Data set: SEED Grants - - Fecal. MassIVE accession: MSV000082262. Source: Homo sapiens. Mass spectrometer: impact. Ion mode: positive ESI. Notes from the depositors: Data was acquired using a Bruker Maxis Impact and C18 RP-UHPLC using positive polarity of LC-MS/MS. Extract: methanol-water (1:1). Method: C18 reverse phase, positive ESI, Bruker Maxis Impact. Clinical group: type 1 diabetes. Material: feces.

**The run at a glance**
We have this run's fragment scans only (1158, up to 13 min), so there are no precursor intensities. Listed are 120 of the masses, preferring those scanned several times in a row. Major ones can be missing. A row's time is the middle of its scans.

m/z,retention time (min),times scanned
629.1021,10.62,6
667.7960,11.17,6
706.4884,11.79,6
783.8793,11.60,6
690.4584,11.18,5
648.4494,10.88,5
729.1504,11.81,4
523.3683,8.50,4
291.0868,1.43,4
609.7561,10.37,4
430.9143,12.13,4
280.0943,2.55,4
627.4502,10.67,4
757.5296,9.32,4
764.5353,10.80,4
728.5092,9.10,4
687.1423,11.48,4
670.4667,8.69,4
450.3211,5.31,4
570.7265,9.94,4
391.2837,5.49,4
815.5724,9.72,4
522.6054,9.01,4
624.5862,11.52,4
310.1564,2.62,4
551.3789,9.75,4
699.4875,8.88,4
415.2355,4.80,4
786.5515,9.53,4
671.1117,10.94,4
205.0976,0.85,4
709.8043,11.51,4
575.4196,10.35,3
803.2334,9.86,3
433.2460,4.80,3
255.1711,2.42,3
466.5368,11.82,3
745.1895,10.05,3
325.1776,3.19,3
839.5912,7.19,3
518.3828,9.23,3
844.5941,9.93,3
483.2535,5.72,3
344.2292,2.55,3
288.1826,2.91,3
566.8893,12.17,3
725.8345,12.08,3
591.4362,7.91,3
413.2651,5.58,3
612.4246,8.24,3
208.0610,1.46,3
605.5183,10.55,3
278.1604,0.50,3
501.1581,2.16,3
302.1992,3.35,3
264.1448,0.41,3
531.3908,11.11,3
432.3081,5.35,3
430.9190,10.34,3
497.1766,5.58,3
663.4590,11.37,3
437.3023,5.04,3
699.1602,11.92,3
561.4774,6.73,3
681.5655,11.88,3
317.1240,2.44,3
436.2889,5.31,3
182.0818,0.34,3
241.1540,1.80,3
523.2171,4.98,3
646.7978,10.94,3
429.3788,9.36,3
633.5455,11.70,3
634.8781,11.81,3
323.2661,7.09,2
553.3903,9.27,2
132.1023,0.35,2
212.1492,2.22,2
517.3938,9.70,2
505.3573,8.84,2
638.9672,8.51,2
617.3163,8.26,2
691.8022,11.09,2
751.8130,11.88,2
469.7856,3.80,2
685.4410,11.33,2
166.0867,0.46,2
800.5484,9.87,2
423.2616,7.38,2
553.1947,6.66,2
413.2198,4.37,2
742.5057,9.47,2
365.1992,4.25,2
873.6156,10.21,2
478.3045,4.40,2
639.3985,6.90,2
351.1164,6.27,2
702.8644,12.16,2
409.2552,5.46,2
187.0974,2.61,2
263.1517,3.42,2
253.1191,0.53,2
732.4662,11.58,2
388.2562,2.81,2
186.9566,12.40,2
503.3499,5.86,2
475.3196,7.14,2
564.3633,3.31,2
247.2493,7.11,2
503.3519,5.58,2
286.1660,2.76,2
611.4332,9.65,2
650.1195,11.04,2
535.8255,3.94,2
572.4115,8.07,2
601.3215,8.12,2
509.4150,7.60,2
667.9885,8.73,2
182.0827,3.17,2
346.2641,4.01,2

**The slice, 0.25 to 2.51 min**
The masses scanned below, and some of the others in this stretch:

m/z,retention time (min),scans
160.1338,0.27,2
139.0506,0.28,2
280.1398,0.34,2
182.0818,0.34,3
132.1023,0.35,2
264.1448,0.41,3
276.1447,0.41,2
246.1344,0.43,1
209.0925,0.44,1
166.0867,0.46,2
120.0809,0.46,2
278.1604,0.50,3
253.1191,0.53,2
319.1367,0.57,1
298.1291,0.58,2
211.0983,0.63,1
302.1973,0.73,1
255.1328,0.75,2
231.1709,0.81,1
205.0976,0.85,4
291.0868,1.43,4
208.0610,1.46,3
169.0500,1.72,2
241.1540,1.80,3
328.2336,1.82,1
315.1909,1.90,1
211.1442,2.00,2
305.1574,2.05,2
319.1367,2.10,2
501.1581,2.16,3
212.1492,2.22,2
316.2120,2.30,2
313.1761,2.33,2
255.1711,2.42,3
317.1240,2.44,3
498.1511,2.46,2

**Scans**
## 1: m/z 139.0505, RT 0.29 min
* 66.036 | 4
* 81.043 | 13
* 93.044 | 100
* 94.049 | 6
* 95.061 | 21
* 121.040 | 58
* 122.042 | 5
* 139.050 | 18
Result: [M+H]+ of C6H6N2O2, probably Urocanic acid, O=C(O)C=Cc1cnc[nH]1. Confidence 0.88.
Peak formulas, by exact mass:
66.036 C4H4N+ loss of C2H3NO2
81.043 C4H5N2+ loss of C2H2O2
93.044 C5H5N2+ loss of CH2O2
95.061 C5H7N2+ loss of CO2
121.040 C6H5N2O+ loss of H2O
139.050 precursor
Structure candidates for C6H6N2O2 [M+H]+, most likely first:
88% Urocanic acid, O=C(O)C=Cc1cnc[nH]1
12% none of these

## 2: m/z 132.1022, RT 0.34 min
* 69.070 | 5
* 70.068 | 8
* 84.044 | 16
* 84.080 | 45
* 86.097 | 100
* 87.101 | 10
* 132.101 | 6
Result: Ion C6H14NO2+, likely [M+H]+ of C6H13NO2; structure open. Confidence 0.80.
Peak formulas, by exact mass:
69.070 C5H9+ loss of CH5NO2
84.044 C4H6NO+
84.080 C5H10N+ loss of CH4O2
86.097 C5H12N+ loss of CH2O2
132.101 precursor

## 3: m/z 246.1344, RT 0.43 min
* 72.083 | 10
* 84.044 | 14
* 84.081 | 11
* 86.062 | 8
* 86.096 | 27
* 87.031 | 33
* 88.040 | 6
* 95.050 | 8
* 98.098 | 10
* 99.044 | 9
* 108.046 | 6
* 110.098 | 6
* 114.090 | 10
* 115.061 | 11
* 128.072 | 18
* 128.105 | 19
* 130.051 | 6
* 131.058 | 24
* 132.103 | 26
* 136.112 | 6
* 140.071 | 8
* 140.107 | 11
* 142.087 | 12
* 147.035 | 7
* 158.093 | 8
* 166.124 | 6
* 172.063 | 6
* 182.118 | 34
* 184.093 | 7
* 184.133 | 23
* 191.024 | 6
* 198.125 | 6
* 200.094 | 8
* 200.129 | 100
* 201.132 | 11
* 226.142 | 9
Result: Tentative composition C11H20NO5+. Confidence 0.82. Class: Carboxylic acids and derivatives.
Peak formulas, by exact mass:
84.044 C4H6NO+
84.081 C5H10N+
86.062 C4H8NO+
86.096 C5H12N+
88.040 C3H6NO2+
95.050 C6H7O+
98.098 C6H12N+
99.044 C5H7O2+
108.046 C6H6NO+
110.098 C7H12N+
114.090 C6H12NO+
128.072 C6H10NO2+
128.105 C7H14NO+
130.051 C5H8NO3+
132.103 C6H14NO2+
136.112 C9H14N+
140.071 C7H10NO2+
140.107 C8H14NO+
142.087 C7H12NO2+
166.124 C10H16NO+ loss of CH4O4
182.118 C10H16NO2+ loss of CH2O2 + H2O
184.133 C10H18NO2+ loss of CH2O3
200.094 C9H14NO4+ loss of C2H6O
200.129 C10H18NO3+ loss of CH2O2

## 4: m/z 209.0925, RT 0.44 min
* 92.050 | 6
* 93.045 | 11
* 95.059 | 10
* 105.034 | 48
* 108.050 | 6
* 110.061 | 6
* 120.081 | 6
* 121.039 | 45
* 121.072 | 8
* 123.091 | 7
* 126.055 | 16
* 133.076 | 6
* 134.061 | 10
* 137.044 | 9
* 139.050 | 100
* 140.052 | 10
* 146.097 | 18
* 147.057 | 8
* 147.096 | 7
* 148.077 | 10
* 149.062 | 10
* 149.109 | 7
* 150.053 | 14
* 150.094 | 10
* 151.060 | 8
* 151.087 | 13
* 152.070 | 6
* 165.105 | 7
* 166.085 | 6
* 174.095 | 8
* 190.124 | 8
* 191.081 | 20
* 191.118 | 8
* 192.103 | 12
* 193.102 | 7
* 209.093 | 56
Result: Ion C10H13N2O3+, likely [M+H]+ of C10H12N2O3; structure open. Confidence 0.89.
Peak formulas, by exact mass:
92.050 C6H6N+
93.045 C5H5N2+
95.059 C5H7N2+
105.034 C7H5O+
110.061 C6H8NO+ loss of C4H5NO2
120.081 C8H10N+ loss of C2H3NO3
121.039 C6H5N2O+ loss of C4H8O2
123.091 C7H11N2+ loss of C3H2O3
126.055 C6H8NO2+ loss of C4H5NO
133.076 C8H9N2+ loss of C2H4O3
134.061 C8H8NO+ loss of C2H5NO2
139.050 C6H7N2O2+ loss of C4H6O
147.057 C8H7N2O+ loss of C2H6O2
148.077 C9H10NO+ loss of CH3NO2
151.087 C8H11N2O+ loss of C2H2O2
152.070 C8H10NO2+ loss of C2H3NO
166.085 C9H12NO2+ loss of HNCO
191.081 C10H11N2O2+ loss of H2O
209.093 precursor
Structure candidates for C10H12N2O3 [M+H]+, most likely first:
22% O=C(C=Cc1c[nH]cn1)OCC=CCO (in silico)
78% none of these

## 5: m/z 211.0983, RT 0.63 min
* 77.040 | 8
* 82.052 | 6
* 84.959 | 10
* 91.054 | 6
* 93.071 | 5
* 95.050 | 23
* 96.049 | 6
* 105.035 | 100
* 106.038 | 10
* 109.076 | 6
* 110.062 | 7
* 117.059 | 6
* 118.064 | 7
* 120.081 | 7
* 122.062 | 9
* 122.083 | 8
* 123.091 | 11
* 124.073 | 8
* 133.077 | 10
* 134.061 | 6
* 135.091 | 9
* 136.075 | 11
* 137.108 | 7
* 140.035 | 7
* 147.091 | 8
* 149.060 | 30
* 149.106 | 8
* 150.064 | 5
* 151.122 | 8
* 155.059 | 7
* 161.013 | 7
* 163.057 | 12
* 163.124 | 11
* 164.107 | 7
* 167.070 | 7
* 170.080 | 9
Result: Ion C11H15O4+, likely [M+H]+ of C11H14O4; structure open. A better scan would help confirm this. Confidence 0.80.
Peak formulas, by exact mass:
77.040 C6H5+
91.054 C7H7+
93.071 C7H9+
95.050 C6H7O+
105.035 C7H5O+
149.060 C9H9O2+ loss of C2H6O2
167.070 C9H11O3+ loss of C2H4O
Structure candidates for C11H14O4 [M+H]+, most likely first:
28% 2-(2-Hydroxyethoxy)ethyl benzoate, O=C(OCCOCCO)c1ccccc1
21% 2-(methoxymethoxy)ethyl benzoate, COCOCCOC(=O)c1ccccc1
51% none of these

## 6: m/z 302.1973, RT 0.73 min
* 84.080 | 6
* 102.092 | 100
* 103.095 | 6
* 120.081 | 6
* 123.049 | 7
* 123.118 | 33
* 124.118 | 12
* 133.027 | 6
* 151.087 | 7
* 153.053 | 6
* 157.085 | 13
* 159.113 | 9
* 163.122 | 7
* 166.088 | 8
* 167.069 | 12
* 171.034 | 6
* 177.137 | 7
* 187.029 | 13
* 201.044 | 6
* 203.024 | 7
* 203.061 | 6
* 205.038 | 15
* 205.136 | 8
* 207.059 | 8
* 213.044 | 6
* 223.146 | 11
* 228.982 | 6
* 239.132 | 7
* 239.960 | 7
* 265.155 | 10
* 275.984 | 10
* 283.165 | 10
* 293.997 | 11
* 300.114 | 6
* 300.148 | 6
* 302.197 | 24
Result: Tentative composition C15H28NO5+. A better scan would help confirm this. Confidence 0.74.
Peak formulas, by exact mass:
84.080 C5H10N+
102.092 C5H12NO+
120.081 C8H10N+
123.118 C9H15+
157.085 C8H13O3+
166.088 C9H12NO2+
302.197 precursor

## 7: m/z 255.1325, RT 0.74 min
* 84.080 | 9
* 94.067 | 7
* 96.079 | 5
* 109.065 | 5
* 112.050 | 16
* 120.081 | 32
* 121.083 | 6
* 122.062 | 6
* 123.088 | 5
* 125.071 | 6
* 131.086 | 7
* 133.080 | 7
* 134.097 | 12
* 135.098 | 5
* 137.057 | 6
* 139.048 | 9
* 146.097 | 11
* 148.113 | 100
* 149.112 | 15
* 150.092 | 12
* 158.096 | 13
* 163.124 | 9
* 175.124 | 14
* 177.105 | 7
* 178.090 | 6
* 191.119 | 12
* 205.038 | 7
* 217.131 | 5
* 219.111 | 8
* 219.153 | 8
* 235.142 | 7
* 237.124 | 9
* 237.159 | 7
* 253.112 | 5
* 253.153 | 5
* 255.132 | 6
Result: Tentative composition C12H19N2O4+. A better scan would help confirm this. Confidence 0.76.
Peak formulas, by exact mass:
84.080 C5H10N+
109.065 C7H9O+
120.081 C8H10N+
125.071 C6H9N2O+
131.086 C10H11+
134.097 C9H12N+
137.057 C3H9N2O4+
146.097 C10H12N+
148.113 C10H14N+
150.092 C9H12NO+
158.096 C11H12N+
163.124 C10H15N2+ loss of C2H4O4
175.124 C11H15N2+ loss of CH4O4
177.105 C10H13N2O+ loss of C2H6O3
191.119 C11H15N2O+ loss of CH2O2 + H2O
219.111 C12H15N2O2+ loss of 2 H2O
237.124 C12H17N2O3+ loss of H2O
255.132 precursor
Structure candidates for C12H18N2O4 [M+H]+, most likely first:
11% pyrraline, NC(CCCCn1c(C=O)ccc1CO)C(=O)O
89% none of these

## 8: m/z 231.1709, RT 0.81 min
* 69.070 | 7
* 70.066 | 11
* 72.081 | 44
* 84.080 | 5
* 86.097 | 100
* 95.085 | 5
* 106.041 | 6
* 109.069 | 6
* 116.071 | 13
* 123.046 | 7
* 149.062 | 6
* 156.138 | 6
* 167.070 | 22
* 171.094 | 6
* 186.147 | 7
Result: Tentatively H-Ile-Val-OH, CCC(C)C(N)C(=O)NC(C(=O)O)C(C)C or a related isomer (C11H22N2O3, [M+H]+). Confidence 0.57. Class: Carboxylic acids and derivatives.
Peak formulas, by exact mass:
69.070 C5H9+
70.066 C4H8N+
72.081 C4H10N+
84.080 C5H10N+
86.097 C5H12N+
95.085 C7H11+
116.071 C5H10NO2+
156.138 C9H18NO+ loss of C2H5NO2
186.147 C10H20NO2+ loss of CH3NO
Structure candidates for C11H22N2O3 [M+H]+, most likely first:
11% H-Ile-Val-OH, CCC(C)C(N)C(=O)NC(C(=O)O)C(C)C
9% Leucylvaline, CC(C)CC(N)C(=O)NC(C(=O)O)C(C)C
80% none of these

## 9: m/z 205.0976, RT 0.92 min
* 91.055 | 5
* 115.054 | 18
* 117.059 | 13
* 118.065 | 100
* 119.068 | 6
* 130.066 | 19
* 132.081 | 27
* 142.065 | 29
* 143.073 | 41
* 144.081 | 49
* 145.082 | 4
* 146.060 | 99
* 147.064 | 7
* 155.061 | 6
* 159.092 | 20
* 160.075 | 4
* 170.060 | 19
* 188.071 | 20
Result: [M+H]+ of C11H12N2O2, probably Tryptophan, NC(Cc1c[nH]c2ccccc12)C(=O)O. Confidence 0.72.
Peak formulas, by exact mass:
91.055 C7H7+
115.054 C9H7+ loss of C2H6N2O2
118.065 C8H8N+ from *c1c[nH]c2ccccc12
130.066 C9H8N+ indolylmethyl (quinolinium)
132.081 C9H10N+ from *Cc1c[nH]c2ccccc12
142.065 C10H8N+ loss of CH5NO2
144.081 C10H10N+ loss of CH3NO2
146.060 C9H8NO+ loss of C2H5NO
155.061 C10H7N2+
159.092 C10H11N2+ tryptophan immonium
160.075 C10H10NO+ loss of CH3NO
170.060 C11H8NO+ loss of H2O + NH3
188.071 C11H10NO2+ loss of NH3
Structure candidates for C11H12N2O2 [M+H]+, most likely first:
72% Tryptophan, NC(Cc1c[nH]c2ccccc12)C(=O)O
28% none of these

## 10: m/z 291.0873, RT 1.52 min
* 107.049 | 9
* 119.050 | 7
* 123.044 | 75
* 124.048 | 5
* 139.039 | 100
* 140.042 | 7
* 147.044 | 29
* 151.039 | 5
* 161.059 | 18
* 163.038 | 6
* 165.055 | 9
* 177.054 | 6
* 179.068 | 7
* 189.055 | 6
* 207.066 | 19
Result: [M+H]+ of C15H14O6, probably epicatechin, Oc1cc(O)c2c(c1)OC(c1ccc(O)c(O)c1)C(O)C2. Confidence 0.81. Class: Flavonoids.
Peak formulas, by exact mass:
107.049 C7H7O+ hydroxybenzyl
119.050 C8H7O+
123.044 C7H7O2+
139.039 C7H7O3+
147.044 C9H7O2+
151.039 C8H7O3+
161.059 C10H9O2+
163.038 C9H7O3+
165.055 C9H9O3+
177.054 C10H9O3+
189.055 C11H9O3+
207.066 C11H11O4+ loss of C4H4O2
Structure candidates for C15H14O6 [M+H]+, most likely first:
81% epicatechin, Oc1cc(O)c2c(c1)OC(c1ccc(O)c(O)c1)C(O)C2
19% none of these

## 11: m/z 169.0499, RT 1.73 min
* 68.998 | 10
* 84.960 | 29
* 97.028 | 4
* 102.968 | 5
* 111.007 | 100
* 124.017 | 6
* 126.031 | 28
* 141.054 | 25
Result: [M+H]+ of C8H8O4; best candidate, uncertain: 2,6-Dimethoxyquinone, COC1=CC(=O)C=C(OC)C1=O. Confidence 0.60. Class: Organooxygen compounds.
Peak formulas, by exact mass:
68.998 C3HO2+
97.028 C5H5O2+ loss of C3H4O2
111.007 C5H3O3+ loss of C3H6O
141.054 C7H9O3+ loss of CO
Structure candidates for C8H8O4 [M+H]+, most likely first:
60% 2,6-Dimethoxyquinone, COC1=CC(=O)C=C(OC)C1=O
14% 2,5-Dimethoxy-1,4-benzoquinone, COC1=CC(=O)C(OC)=CC1=O
5% 4,5-dimethoxycyclohexa-3,5-diene-1,2-dione, COC1=CC(=O)C(=O)C=C1OC
4% 3,5-dimethoxycyclohexa-3,5-diene-1,2-dione, COC1=CC(=O)C(=O)C(OC)=C1
17% none of these

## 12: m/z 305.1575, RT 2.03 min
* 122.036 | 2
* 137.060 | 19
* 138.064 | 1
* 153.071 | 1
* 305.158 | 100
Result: [M+Na]+ of C12H26O7, probably Hexaethylene glycol, OCCOCCOCCOCCOCCOCCO. This ion alone may not settle the call. Confidence 0.70.
Peak formulas, by exact mass:
137.060 C8H9O2+
305.158 precursor

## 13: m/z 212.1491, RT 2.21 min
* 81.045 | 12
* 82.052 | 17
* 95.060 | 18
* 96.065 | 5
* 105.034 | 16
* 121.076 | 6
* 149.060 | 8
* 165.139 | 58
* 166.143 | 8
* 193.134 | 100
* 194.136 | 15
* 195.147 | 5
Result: Tentative composition C11H19N2O2+. What was isolated is the M+1 isotope of that ion. Confidence 0.62.

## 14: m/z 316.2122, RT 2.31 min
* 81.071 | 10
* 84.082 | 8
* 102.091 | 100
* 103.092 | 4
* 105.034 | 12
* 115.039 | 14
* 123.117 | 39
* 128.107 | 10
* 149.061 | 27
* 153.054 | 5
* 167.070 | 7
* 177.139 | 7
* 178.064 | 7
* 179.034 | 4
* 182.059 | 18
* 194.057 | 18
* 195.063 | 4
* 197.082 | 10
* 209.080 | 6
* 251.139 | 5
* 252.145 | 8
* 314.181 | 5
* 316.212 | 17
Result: Ion C16H30NO5+, likely [M+H]+ of C16H29NO5; structure open. Confidence 0.84.
Peak formulas, by exact mass:
81.071 C6H9+
84.082 C5H10N+
102.091 C5H12NO+
105.034 C7H5O+
115.039 C5H7O3+
123.117 C9H15+
128.107 C7H14NO+
149.061 C9H9O2+
153.054 C8H9O3+
167.070 C9H11O3+
316.212 precursor
Structure candidates for C16H29NO5 [M+H]+, most likely first:
21% COC(=O)CCC(=O)OCCN1C(C)(C)CC(O)CC1(C)C
6% COC(=O)CCC(=O)OC1CC(C)(C)N(CCO)C(C)(C)C1 (in silico)
73% none of these

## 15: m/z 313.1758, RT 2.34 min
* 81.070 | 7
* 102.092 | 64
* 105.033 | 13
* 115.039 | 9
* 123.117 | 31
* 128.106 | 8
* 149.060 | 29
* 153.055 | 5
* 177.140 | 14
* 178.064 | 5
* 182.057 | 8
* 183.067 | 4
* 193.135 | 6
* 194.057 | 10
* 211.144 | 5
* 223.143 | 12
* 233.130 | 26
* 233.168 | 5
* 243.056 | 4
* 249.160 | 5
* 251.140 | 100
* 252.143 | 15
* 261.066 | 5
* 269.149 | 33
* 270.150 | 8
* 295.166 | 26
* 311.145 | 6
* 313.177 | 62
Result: Tentative composition C15H25N2O5+. A better scan would help confirm this. Confidence 0.73.
Peak formulas, by exact mass:
81.070 C6H9+
102.092 C5H12NO+
105.033 C7H5O+
115.039 C5H7O3+
123.117 C9H15+
128.106 C7H14NO+
149.060 C9H9O2+
153.055 C8H9O3+
177.140 C11H17N2+
183.067 C9H11O4+
193.135 C11H17N2O+
211.144 C11H19N2O2+
223.143 C12H19N2O2+ loss of C3H6O3
233.130 C13H17N2O2+
233.168 C14H21N2O+ loss of CH4O4
249.160 C14H21N2O2+ loss of CH2O2 + H2O
251.140 C13H19N2O3+ loss of C2H6O2
269.149 C13H21N2O4+ loss of C2H4O
295.166 C15H23N2O4+ loss of H2O
313.177 precursor

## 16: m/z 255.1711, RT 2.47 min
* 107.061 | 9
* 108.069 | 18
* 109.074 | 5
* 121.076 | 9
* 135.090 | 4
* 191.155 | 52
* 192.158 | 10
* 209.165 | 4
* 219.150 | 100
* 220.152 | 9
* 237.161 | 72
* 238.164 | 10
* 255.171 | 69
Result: Ion C13H23N2O3+, likely [M+H]+ of C13H22N2O3; structure open. Confidence 0.70.
Peak formulas, by exact mass:
107.061 C6H7N2+
121.076 C7H9N2+
135.090 C8H11N2+
191.155 C12H19N2+ loss of CH2O2 + H2O
209.165 C12H21N2O+ loss of CH2O2
219.150 C13H19N2O+ loss of 2 H2O
237.161 C13H21N2O2+ loss of H2O
255.171 precursor
Structure candidates for C13H22N2O3 [M+H]+, most likely first:
11% O=C(O)CCCCCCCCC(O)c1cnc[nH]1 (in silico)
89% none of these

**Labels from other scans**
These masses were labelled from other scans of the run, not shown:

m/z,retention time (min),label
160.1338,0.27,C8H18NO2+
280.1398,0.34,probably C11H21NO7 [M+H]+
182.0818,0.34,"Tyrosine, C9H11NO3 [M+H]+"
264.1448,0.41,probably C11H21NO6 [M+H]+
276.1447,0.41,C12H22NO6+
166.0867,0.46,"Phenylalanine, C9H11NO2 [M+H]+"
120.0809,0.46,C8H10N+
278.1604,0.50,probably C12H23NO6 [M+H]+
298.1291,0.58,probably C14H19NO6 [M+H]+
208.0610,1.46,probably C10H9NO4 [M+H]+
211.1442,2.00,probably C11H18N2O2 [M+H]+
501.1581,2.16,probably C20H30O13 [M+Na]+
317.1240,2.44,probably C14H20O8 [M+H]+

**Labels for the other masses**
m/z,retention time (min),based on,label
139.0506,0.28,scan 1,"likely Urocanic acid, C6H6N2O2 [M+H]+"
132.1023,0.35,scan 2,probably C6H13NO2 [M+H]+
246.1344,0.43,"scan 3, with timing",probably [M+H-H2O]+ of the molecule that gives 264.1448 (C11H21NO6)
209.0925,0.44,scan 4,probably C10H12N2O3 [M+H]+
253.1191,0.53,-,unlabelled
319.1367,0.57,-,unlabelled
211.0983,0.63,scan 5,probably C11H14O4 [M+H]+
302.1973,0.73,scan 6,tentatively C15H28NO5+
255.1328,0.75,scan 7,tentatively C12H19N2O4+
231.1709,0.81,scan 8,"tentatively H-Ile-Val-OH or an isomer, C11H22N2O3 [M+H]+"
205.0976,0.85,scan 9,"likely Tryptophan, C11H12N2O2 [M+H]+"
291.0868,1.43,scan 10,"likely epicatechin, C15H14O6 [M+H]+"
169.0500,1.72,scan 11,"tentatively 2,6-Dimethoxyquinone, C8H8O4 [M+H]+"
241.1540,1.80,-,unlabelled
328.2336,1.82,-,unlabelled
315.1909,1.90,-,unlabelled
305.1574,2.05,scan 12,"likely Hexaethylene glycol, C12H26O7 [M+Na]+, usually a lab contaminant"
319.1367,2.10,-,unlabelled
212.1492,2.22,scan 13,perhaps an isotope peak of C11H19N2O2+
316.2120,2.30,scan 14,probably C16H29NO5 [M+H]+
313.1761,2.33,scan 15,tentatively C15H25N2O5+
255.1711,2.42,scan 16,probably C13H22N2O3 [M+H]+
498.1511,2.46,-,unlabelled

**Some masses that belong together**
- At 0.41 min, 2 masses probably come from one molecule, C11H21NO6: 264.1448 [M+H]+ and 246.1344 [M+H-H2O]+.